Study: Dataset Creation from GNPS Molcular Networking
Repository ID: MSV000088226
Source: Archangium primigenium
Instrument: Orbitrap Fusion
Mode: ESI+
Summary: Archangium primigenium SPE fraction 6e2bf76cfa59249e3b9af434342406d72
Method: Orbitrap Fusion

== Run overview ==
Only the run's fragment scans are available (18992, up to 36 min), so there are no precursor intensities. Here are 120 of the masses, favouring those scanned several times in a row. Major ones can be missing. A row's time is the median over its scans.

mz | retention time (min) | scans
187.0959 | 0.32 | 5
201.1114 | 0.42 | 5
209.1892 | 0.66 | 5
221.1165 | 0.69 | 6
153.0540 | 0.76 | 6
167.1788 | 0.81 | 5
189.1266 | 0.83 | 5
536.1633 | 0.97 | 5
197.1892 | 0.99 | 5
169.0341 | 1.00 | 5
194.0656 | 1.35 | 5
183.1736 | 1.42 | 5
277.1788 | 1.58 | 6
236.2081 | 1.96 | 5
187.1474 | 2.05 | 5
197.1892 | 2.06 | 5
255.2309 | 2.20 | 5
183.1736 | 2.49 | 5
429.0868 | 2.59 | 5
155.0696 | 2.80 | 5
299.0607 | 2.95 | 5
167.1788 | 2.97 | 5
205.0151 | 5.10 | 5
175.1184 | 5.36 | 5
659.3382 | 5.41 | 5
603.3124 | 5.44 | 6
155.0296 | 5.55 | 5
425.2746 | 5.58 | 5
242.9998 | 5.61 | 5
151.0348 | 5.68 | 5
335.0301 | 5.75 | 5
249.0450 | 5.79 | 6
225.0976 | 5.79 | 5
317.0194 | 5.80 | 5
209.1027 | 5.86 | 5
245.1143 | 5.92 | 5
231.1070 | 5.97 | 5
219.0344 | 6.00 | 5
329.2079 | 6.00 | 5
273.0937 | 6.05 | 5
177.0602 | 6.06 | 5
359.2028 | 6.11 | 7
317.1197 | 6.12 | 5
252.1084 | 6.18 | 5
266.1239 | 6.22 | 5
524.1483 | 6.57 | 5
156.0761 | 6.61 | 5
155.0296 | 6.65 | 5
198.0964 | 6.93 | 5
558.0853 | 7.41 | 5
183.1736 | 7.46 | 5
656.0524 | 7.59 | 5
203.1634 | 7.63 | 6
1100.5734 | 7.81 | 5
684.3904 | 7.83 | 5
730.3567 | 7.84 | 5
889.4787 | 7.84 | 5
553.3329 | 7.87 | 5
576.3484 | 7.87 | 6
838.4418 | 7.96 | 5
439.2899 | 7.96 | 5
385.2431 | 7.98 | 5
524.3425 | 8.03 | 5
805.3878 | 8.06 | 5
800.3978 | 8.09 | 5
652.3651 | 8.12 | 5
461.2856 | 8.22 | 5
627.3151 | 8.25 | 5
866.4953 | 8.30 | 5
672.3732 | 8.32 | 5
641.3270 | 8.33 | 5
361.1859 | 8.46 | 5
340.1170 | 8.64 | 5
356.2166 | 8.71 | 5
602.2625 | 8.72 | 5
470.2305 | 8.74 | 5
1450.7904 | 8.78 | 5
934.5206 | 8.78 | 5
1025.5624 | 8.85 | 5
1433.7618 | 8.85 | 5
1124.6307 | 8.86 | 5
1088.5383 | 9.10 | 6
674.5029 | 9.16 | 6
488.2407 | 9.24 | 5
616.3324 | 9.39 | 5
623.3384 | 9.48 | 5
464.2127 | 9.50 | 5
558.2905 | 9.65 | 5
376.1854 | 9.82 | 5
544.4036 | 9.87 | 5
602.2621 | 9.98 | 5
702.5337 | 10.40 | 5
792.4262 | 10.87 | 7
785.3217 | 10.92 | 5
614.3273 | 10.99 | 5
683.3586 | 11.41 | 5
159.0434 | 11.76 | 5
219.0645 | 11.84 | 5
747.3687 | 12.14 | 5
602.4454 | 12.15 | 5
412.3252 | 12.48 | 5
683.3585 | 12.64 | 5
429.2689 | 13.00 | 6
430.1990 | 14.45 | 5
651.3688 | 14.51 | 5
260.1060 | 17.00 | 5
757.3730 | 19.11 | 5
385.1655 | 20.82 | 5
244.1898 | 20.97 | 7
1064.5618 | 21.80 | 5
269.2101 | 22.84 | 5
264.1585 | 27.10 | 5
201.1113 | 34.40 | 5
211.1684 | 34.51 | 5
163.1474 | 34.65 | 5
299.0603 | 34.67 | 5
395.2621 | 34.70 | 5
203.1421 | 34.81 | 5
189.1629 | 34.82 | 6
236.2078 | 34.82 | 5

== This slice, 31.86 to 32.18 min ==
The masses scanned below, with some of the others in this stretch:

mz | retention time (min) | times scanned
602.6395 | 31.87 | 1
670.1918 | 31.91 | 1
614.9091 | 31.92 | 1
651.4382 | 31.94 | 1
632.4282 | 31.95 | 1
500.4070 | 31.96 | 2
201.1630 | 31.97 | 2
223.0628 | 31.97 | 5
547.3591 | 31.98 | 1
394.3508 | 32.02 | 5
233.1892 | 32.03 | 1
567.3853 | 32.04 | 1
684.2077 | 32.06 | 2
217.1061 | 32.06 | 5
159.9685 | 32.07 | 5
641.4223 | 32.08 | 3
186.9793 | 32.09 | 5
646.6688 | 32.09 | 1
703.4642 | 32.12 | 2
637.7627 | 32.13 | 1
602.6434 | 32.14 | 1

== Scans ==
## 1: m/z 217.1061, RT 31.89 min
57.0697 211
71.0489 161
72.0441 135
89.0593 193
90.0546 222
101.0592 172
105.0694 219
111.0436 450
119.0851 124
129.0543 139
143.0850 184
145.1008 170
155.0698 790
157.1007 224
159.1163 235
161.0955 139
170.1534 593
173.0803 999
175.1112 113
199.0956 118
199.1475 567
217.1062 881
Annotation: Tentatively Lactone G (AA-DEG), O=C1CCCCC(=O)OCCOCCO1 or a related isomer (C10H16O5, [M+H]+). Confidence 0.53.
Assigned peaks: 217.1062 precursor; 199.0956 C10H15O4+ (H2O lost); 173.0803 C8H13O4+ (C2H4O lost); 155.0698 C8H11O3+ (C2H6O2 lost); 129.0543 C6H9O3+ (C4H8O2 lost); 119.0851 C9H11+; 111.0436 C6H7O2+; 105.0694 C8H9+; 101.0592 C5H9O2+; 89.0593 C4H9O2+; 71.0489 C4H7O+; 57.0697 C4H9+
Candidates for C10H16O5 [M+H]+, with the chance of each: 0.25 Lactone G (AA-DEG), O=C1CCCCC(=O)OCCOCCO1; 0.75 other

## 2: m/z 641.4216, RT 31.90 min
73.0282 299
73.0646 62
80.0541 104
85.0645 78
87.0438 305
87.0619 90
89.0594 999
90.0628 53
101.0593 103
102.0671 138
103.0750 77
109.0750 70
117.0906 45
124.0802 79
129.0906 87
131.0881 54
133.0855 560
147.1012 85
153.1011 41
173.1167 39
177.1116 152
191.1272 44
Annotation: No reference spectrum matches. Tentative formulas, best first: C33H62NaO10+, score 0.09. By mass alone: 147.1012 C7H15O3+, 133.0855 C6H13O3+, 129.0906 C7H13O2+, 103.0750 C5H11O2+, 101.0593 C5H9O2+, 89.0594 C4H9O2+, 87.0438 C4H7O2+, 85.0645 C5H9O+, 73.0646 C4H9O+, 73.0282 C3H5O2+. Possible markers: 133.0855 (polyethylene glycol unit), 89.0594 (polyethylene glycol unit).

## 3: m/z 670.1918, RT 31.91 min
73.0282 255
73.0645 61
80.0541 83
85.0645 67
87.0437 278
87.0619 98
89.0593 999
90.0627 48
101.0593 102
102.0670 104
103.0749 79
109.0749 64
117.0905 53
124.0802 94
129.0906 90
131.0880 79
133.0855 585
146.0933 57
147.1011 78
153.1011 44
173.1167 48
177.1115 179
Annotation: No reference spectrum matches. Tentative formulas, best first: C24H36N3O19+, score 0.11. By mass alone: 147.1011 C7H15O3+, 133.0855 C6H13O3+, 129.0906 C7H13O2+, 117.0905 C6H13O2+, 103.0749 C5H11O2+, 101.0593 C5H9O2+, 89.0593 C4H9O2+, 87.0437 C4H7O2+, 85.0645 C5H9O+, 73.0645 C4H9O+, 73.0282 C3H5O2+. Possible markers: 133.0855 (polyethylene glycol unit), 89.0593 (polyethylene glycol unit).

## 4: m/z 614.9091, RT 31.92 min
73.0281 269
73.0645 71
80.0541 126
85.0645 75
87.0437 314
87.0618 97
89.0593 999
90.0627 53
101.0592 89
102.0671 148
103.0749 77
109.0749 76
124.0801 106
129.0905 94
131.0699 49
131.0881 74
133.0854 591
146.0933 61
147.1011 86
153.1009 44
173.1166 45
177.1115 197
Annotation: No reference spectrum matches. No formula scored well. By mass alone: 147.1011 C7H15O3+, 133.0854 C6H13O3+, 129.0905 C7H13O2+, 103.0749 C5H11O2+, 101.0592 C5H9O2+, 89.0593 C4H9O2+, 87.0437 C4H7O2+, 85.0645 C5H9O+, 73.0645 C4H9O+, 73.0281 C3H5O2+. Possible markers: 133.0854 (polyethylene glycol unit), 89.0593 (polyethylene glycol unit).

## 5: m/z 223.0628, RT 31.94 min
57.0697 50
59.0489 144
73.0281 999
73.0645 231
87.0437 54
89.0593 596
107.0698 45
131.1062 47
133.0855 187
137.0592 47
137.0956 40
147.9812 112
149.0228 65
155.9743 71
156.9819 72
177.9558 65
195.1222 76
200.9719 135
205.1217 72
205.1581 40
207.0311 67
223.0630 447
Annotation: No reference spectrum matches. No formula scored well. By mass alone: 133.0855 C6H13O3+, 89.0593 C4H9O2+, 87.0437 C4H7O2+, 73.0645 C4H9O+, 73.0281 C3H5O2+, 59.0489 C3H7O+, 57.0697 C4H9+. Possible markers: 133.0855 (polyethylene glycol unit), 89.0593 (polyethylene glycol unit).

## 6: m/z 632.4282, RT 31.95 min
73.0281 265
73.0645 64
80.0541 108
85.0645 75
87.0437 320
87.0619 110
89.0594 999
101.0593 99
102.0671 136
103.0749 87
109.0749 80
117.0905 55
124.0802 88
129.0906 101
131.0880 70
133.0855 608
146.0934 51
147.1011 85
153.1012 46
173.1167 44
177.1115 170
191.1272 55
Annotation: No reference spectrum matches. Tentative formulas, best first: C32H62N3O7S+, score 0.12. By mass alone: 147.1011 C7H15O3+, 133.0855 C6H13O3+, 129.0906 C7H13O2+, 117.0905 C6H13O2+, 103.0749 C5H11O2+, 101.0593 C5H9O2+, 89.0594 C4H9O2+, 87.0437 C4H7O2+, 85.0645 C5H9O+, 73.0645 C4H9O+, 73.0281 C3H5O2+. Possible markers: 133.0855 (polyethylene glycol unit), 89.0594 (polyethylene glycol unit).

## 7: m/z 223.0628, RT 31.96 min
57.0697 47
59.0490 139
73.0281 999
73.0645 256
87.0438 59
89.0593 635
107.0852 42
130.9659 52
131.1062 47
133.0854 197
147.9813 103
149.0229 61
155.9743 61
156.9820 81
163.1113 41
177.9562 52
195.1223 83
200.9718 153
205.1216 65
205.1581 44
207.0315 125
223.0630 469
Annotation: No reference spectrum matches. No formula scored well. By mass alone: 133.0854 C6H13O3+, 89.0593 C4H9O2+, 87.0438 C4H7O2+, 73.0645 C4H9O+, 73.0281 C3H5O2+, 59.0490 C3H7O+. Possible markers: 133.0854 (polyethylene glycol unit), 89.0593 (polyethylene glycol unit).

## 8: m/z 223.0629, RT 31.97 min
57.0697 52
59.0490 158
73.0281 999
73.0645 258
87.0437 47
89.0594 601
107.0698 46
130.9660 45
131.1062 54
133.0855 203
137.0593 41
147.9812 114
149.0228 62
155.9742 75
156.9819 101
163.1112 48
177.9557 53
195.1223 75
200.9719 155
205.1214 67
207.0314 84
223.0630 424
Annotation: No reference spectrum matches. No formula scored well. By mass alone: 133.0855 C6H13O3+, 131.1062 C7H15O2+, 89.0594 C4H9O2+, 73.0645 C4H9O+, 73.0281 C3H5O2+, 59.0490 C3H7O+, 57.0697 C4H9+. Possible markers: 133.0855 (polyethylene glycol unit), 89.0594 (polyethylene glycol unit).

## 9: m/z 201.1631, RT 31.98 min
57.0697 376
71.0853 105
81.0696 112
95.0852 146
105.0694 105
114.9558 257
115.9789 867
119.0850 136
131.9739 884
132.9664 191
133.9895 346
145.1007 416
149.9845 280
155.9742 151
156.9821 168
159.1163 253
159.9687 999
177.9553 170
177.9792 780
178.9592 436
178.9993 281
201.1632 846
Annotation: Best ion formula, uncertain: C15H21+. Much of the strong signal is not assigned to this ion.

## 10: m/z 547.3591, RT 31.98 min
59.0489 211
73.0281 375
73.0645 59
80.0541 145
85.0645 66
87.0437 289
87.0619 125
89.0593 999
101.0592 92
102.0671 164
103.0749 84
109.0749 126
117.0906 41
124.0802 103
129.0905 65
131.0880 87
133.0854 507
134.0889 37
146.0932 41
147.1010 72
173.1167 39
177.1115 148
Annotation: Best ion formula, uncertain: C30H52NaO7+. The call may need more than this one scan. Confidence 0.65.
Assigned peaks: 147.1010 C7H15O3+; 129.0905 C7H13O2+; 117.0906 C6H13O2+; 103.0749 C5H11O2+; 101.0592 C5H9O2+; 87.0437 C4H7O2+; 85.0645 C5H9O+; 73.0645 C4H9O+; 73.0281 C3H5O2+; 59.0489 C3H7O+

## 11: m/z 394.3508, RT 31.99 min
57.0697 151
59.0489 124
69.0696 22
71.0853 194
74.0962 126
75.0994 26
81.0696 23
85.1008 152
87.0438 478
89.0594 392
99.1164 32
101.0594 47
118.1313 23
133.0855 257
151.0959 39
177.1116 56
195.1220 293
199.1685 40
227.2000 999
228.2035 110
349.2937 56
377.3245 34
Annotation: Best ion formula, uncertain: C21H48NO5+. Confidence 0.84.
Assigned peaks: 349.2937 C19H41O5+ (C2H7N lost); 195.1220 C8H19O5+; 101.0594 C5H9O2+; 87.0438 C4H7O2+; 85.1008 C6H13+; 71.0853 C5H11+; 59.0489 C3H7O+; 57.0697 C4H9+

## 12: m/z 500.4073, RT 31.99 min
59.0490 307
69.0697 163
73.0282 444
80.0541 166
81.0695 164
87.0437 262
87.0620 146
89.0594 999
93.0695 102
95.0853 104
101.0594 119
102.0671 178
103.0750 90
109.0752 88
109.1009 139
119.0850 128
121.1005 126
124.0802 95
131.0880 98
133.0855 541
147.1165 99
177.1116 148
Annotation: Likely formula C32H50O3 ([M+NH4]+, ion C32H54NO3+). Confidence 0.87.
Assigned peaks: 147.1165 C11H15+; 121.1005 C9H13+; 119.0850 C9H11+; 109.1009 C8H13+; 103.0750 C5H11O2+; 101.0594 C5H9O2+; 95.0853 C7H11+; 93.0695 C7H9+; 87.0437 C4H7O2+; 81.0695 C6H9+; 73.0282 C3H5O2+; 69.0697 C5H9+; 59.0490 C3H7O+

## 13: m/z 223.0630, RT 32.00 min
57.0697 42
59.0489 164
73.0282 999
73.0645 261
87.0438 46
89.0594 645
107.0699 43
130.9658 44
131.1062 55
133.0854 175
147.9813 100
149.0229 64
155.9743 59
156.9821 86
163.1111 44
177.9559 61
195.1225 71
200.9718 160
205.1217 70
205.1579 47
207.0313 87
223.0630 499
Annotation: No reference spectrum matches. No formula scored well. By mass alone: 133.0854 C6H13O3+, 131.1062 C7H15O2+, 89.0594 C4H9O2+, 73.0645 C4H9O+, 73.0282 C3H5O2+, 59.0489 C3H7O+. Possible markers: 133.0854 (polyethylene glycol unit), 89.0594 (polyethylene glycol unit).

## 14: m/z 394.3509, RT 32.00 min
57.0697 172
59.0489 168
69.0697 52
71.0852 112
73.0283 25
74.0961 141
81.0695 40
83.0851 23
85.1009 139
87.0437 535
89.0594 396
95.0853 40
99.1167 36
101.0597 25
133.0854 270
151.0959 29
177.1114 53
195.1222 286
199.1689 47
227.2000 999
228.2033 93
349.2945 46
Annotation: Best ion formula, uncertain: C21H48NO5+. Confidence 0.84.
Assigned peaks: 349.2945 C19H41O5+ (C2H7N lost); 199.1689 C12H23O2+; 195.1222 C8H19O5+; 87.0437 C4H7O2+; 85.1009 C6H13+; 71.0852 C5H11+; 69.0697 C5H9+; 59.0489 C3H7O+; 57.0697 C4H9+

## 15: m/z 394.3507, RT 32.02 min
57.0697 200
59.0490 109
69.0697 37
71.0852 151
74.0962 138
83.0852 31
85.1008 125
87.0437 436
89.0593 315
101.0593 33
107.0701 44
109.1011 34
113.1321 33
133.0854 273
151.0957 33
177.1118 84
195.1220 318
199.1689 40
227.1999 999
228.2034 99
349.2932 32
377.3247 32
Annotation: Best ion formula, uncertain: C21H48NO5+. Confidence 0.84.
Assigned peaks: 199.1689 C12H23O2+; 195.1220 C8H19O5+; 107.0701 C4H11O3+; 87.0437 C4H7O2+; 85.1008 C6H13+; 71.0852 C5H11+; 59.0490 C3H7O+; 57.0697 C4H9+

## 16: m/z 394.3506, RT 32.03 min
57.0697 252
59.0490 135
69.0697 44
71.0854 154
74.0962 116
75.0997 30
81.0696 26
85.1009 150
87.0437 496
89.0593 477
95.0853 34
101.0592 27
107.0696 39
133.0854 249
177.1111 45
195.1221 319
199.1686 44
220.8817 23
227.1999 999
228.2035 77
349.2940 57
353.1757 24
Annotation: Best ion formula, uncertain: C21H48NO5+. Confidence 0.84.
Assigned peaks: 349.2940 C19H41O5+ (C2H7N lost); 199.1686 C12H23O2+; 195.1221 C8H19O5+; 87.0437 C4H7O2+; 85.1009 C6H13+; 71.0854 C5H11+; 69.0697 C5H9+; 59.0490 C3H7O+; 57.0697 C4H9+

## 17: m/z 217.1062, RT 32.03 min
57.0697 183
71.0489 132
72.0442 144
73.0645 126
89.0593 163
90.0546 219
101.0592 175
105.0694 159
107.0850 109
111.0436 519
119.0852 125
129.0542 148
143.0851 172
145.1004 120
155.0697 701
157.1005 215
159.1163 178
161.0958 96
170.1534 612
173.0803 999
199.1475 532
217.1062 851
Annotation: Tentatively Lactone G (AA-DEG), O=C1CCCCC(=O)OCCOCCO1 or a related isomer (C10H16O5, [M+H]+). Confidence 0.53.
Assigned peaks: 217.1062 precursor; 173.0803 C8H13O4+ (C2H4O lost); 155.0697 C8H11O3+ (C2H6O2 lost); 129.0542 C6H9O3+ (C4H8O2 lost); 119.0852 C9H11+; 111.0436 C6H7O2+; 107.0850 C8H11+; 105.0694 C8H9+; 101.0592 C5H9O2+; 89.0593 C4H9O2+; 73.0645 C4H9O+; 71.0489 C4H7O+; 57.0697 C4H9+
Candidates for C10H16O5 [M+H]+, with the chance of each: 0.25 Lactone G (AA-DEG), O=C1CCCCC(=O)OCCOCCO1; 0.75 other

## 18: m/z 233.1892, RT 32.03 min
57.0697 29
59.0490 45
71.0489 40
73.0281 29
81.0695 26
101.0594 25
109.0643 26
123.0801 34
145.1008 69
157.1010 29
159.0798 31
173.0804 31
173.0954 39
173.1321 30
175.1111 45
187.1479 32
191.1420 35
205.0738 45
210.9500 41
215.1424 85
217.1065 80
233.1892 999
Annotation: Best ion formula, uncertain: C16H25O+. The call may need more than this one scan. Confidence 0.84.
Assigned peaks: 233.1892 precursor; 191.1420 C13H19O+ (C3H6 lost); 187.1479 C14H19+ (C2H6O lost); 175.1111 C12H15O+ (C4H10 lost); 173.1321 C13H17+ (C3H8O lost); 145.1008 C11H13+ (C5H12O lost); 123.0801 C8H11O+; 109.0643 C7H9O+; 81.0695 C6H9+; 71.0489 C4H7O+; 59.0490 C3H7O+; 57.0697 C4H9+

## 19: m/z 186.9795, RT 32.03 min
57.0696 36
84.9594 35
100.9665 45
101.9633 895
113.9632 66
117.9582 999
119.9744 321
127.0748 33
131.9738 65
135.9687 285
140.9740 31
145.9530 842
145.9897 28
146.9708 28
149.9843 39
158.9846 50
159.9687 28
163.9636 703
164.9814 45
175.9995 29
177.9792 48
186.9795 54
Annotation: Reads as inorganic or metal-containing ion. Confidence 0.80.

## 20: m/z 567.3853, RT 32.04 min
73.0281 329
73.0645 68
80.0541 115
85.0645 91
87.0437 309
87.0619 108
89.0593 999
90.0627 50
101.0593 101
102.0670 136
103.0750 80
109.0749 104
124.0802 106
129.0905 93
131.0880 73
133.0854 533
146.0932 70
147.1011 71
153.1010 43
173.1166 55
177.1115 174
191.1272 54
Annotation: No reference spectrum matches. No formula scored well. By mass alone: 173.1166 C9H17O3+, 147.1011 C7H15O3+, 133.0854 C6H13O3+, 129.0905 C7H13O2+, 103.0750 C5H11O2+, 101.0593 C5H9O2+, 89.0593 C4H9O2+, 87.0437 C4H7O2+, 85.0645 C5H9O+, 73.0645 C4H9O+, 73.0281 C3H5O2+. Possible markers: 133.0854 (polyethylene glycol unit), 89.0593 (polyethylene glycol unit).

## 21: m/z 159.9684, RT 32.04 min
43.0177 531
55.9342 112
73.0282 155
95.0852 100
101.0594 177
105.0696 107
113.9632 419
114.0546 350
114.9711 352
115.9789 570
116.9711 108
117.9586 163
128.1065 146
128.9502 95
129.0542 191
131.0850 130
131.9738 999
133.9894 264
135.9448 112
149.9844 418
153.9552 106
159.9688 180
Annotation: Reads as iron adduct ion (FeC3H6NO3+). Confidence 0.97.

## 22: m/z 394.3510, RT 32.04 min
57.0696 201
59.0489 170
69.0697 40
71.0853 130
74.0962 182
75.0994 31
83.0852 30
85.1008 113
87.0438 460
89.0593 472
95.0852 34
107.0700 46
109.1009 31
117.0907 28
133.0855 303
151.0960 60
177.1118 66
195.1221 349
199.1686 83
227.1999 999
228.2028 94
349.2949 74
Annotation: Best ion formula, uncertain: C21H48NO5+. Confidence 0.84.
Assigned peaks: 199.1686 C12H23O2+; 195.1221 C8H19O5+; 151.0960 C6H15O4+; 107.0700 C4H11O3+; 87.0438 C4H7O2+; 85.1008 C6H13+; 71.0853 C5H11+; 69.0697 C5H9+; 59.0489 C3H7O+; 57.0696 C4H9+

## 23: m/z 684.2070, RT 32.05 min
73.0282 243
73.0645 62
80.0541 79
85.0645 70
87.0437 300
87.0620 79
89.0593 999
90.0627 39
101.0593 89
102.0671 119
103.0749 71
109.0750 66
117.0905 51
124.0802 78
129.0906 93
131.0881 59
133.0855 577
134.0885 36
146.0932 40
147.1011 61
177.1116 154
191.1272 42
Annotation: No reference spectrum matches. No formula scored well. By mass alone: 147.1011 C7H15O3+, 133.0855 C6H13O3+, 129.0906 C7H13O2+, 117.0905 C6H13O2+, 103.0749 C5H11O2+, 101.0593 C5H9O2+, 89.0593 C4H9O2+, 87.0437 C4H7O2+, 85.0645 C5H9O+, 73.0645 C4H9O+, 73.0282 C3H5O2+. Possible markers: 133.0855 (polyethylene glycol unit), 89.0593 (polyethylene glycol unit).

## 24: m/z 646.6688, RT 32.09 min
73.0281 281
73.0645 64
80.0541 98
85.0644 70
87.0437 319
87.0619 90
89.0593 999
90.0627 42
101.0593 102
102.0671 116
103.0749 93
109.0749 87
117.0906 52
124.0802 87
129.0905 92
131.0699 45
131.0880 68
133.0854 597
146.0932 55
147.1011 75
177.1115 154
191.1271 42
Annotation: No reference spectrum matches. No formula scored well. By mass alone: 147.1011 C7H15O3+, 133.0854 C6H13O3+, 129.0905 C7H13O2+, 117.0906 C6H13O2+, 103.0749 C5H11O2+, 101.0593 C5H9O2+, 89.0593 C4H9O2+, 87.0437 C4H7O2+, 85.0644 C5H9O+, 73.0645 C4H9O+, 73.0281 C3H5O2+. Possible markers: 133.0854 (polyethylene glycol unit), 89.0593 (polyethylene glycol unit).

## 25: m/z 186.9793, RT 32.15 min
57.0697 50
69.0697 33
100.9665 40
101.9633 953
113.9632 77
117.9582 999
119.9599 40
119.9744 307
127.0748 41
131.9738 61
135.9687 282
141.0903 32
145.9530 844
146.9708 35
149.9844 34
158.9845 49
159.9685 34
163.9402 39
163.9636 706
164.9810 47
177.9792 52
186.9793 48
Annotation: Reads as inorganic or metal-containing ion. Confidence 0.80.

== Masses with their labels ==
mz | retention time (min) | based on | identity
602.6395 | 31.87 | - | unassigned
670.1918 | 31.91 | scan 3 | unassigned
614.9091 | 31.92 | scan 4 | unassigned
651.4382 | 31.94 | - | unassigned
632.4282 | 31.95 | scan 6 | unassigned
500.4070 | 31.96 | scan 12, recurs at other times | probably C32H50O3 [M+NH4]+ (perhaps background, or a peak's tail)
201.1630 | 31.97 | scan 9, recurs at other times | tentatively C15H21+ (the spectrum may be mixed) (perhaps background, or a peak's tail)
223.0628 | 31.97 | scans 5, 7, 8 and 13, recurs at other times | unassigned (perhaps background, or a peak's tail)
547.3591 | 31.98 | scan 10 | tentatively C30H52NaO7+
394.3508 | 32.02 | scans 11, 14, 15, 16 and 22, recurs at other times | tentatively C21H48NO5+ (perhaps background, or a peak's tail)
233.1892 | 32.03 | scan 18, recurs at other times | tentatively C16H25O+ (perhaps background, or a peak's tail)
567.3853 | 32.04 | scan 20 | unassigned
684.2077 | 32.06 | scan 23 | unassigned
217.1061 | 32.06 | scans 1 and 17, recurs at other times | tentatively Lactone G (AA-DEG) or an isomer, C10H16O5 [M+H]+, usually a lab contaminant (perhaps background, or a peak's tail)
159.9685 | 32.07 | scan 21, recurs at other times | probably an iron adduct ion (perhaps background, or a peak's tail)
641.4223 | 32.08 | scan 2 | unassigned
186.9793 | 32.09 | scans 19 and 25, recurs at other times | probably an inorganic or metal-containing ion (perhaps background, or a peak's tail)
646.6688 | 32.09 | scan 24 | unassigned
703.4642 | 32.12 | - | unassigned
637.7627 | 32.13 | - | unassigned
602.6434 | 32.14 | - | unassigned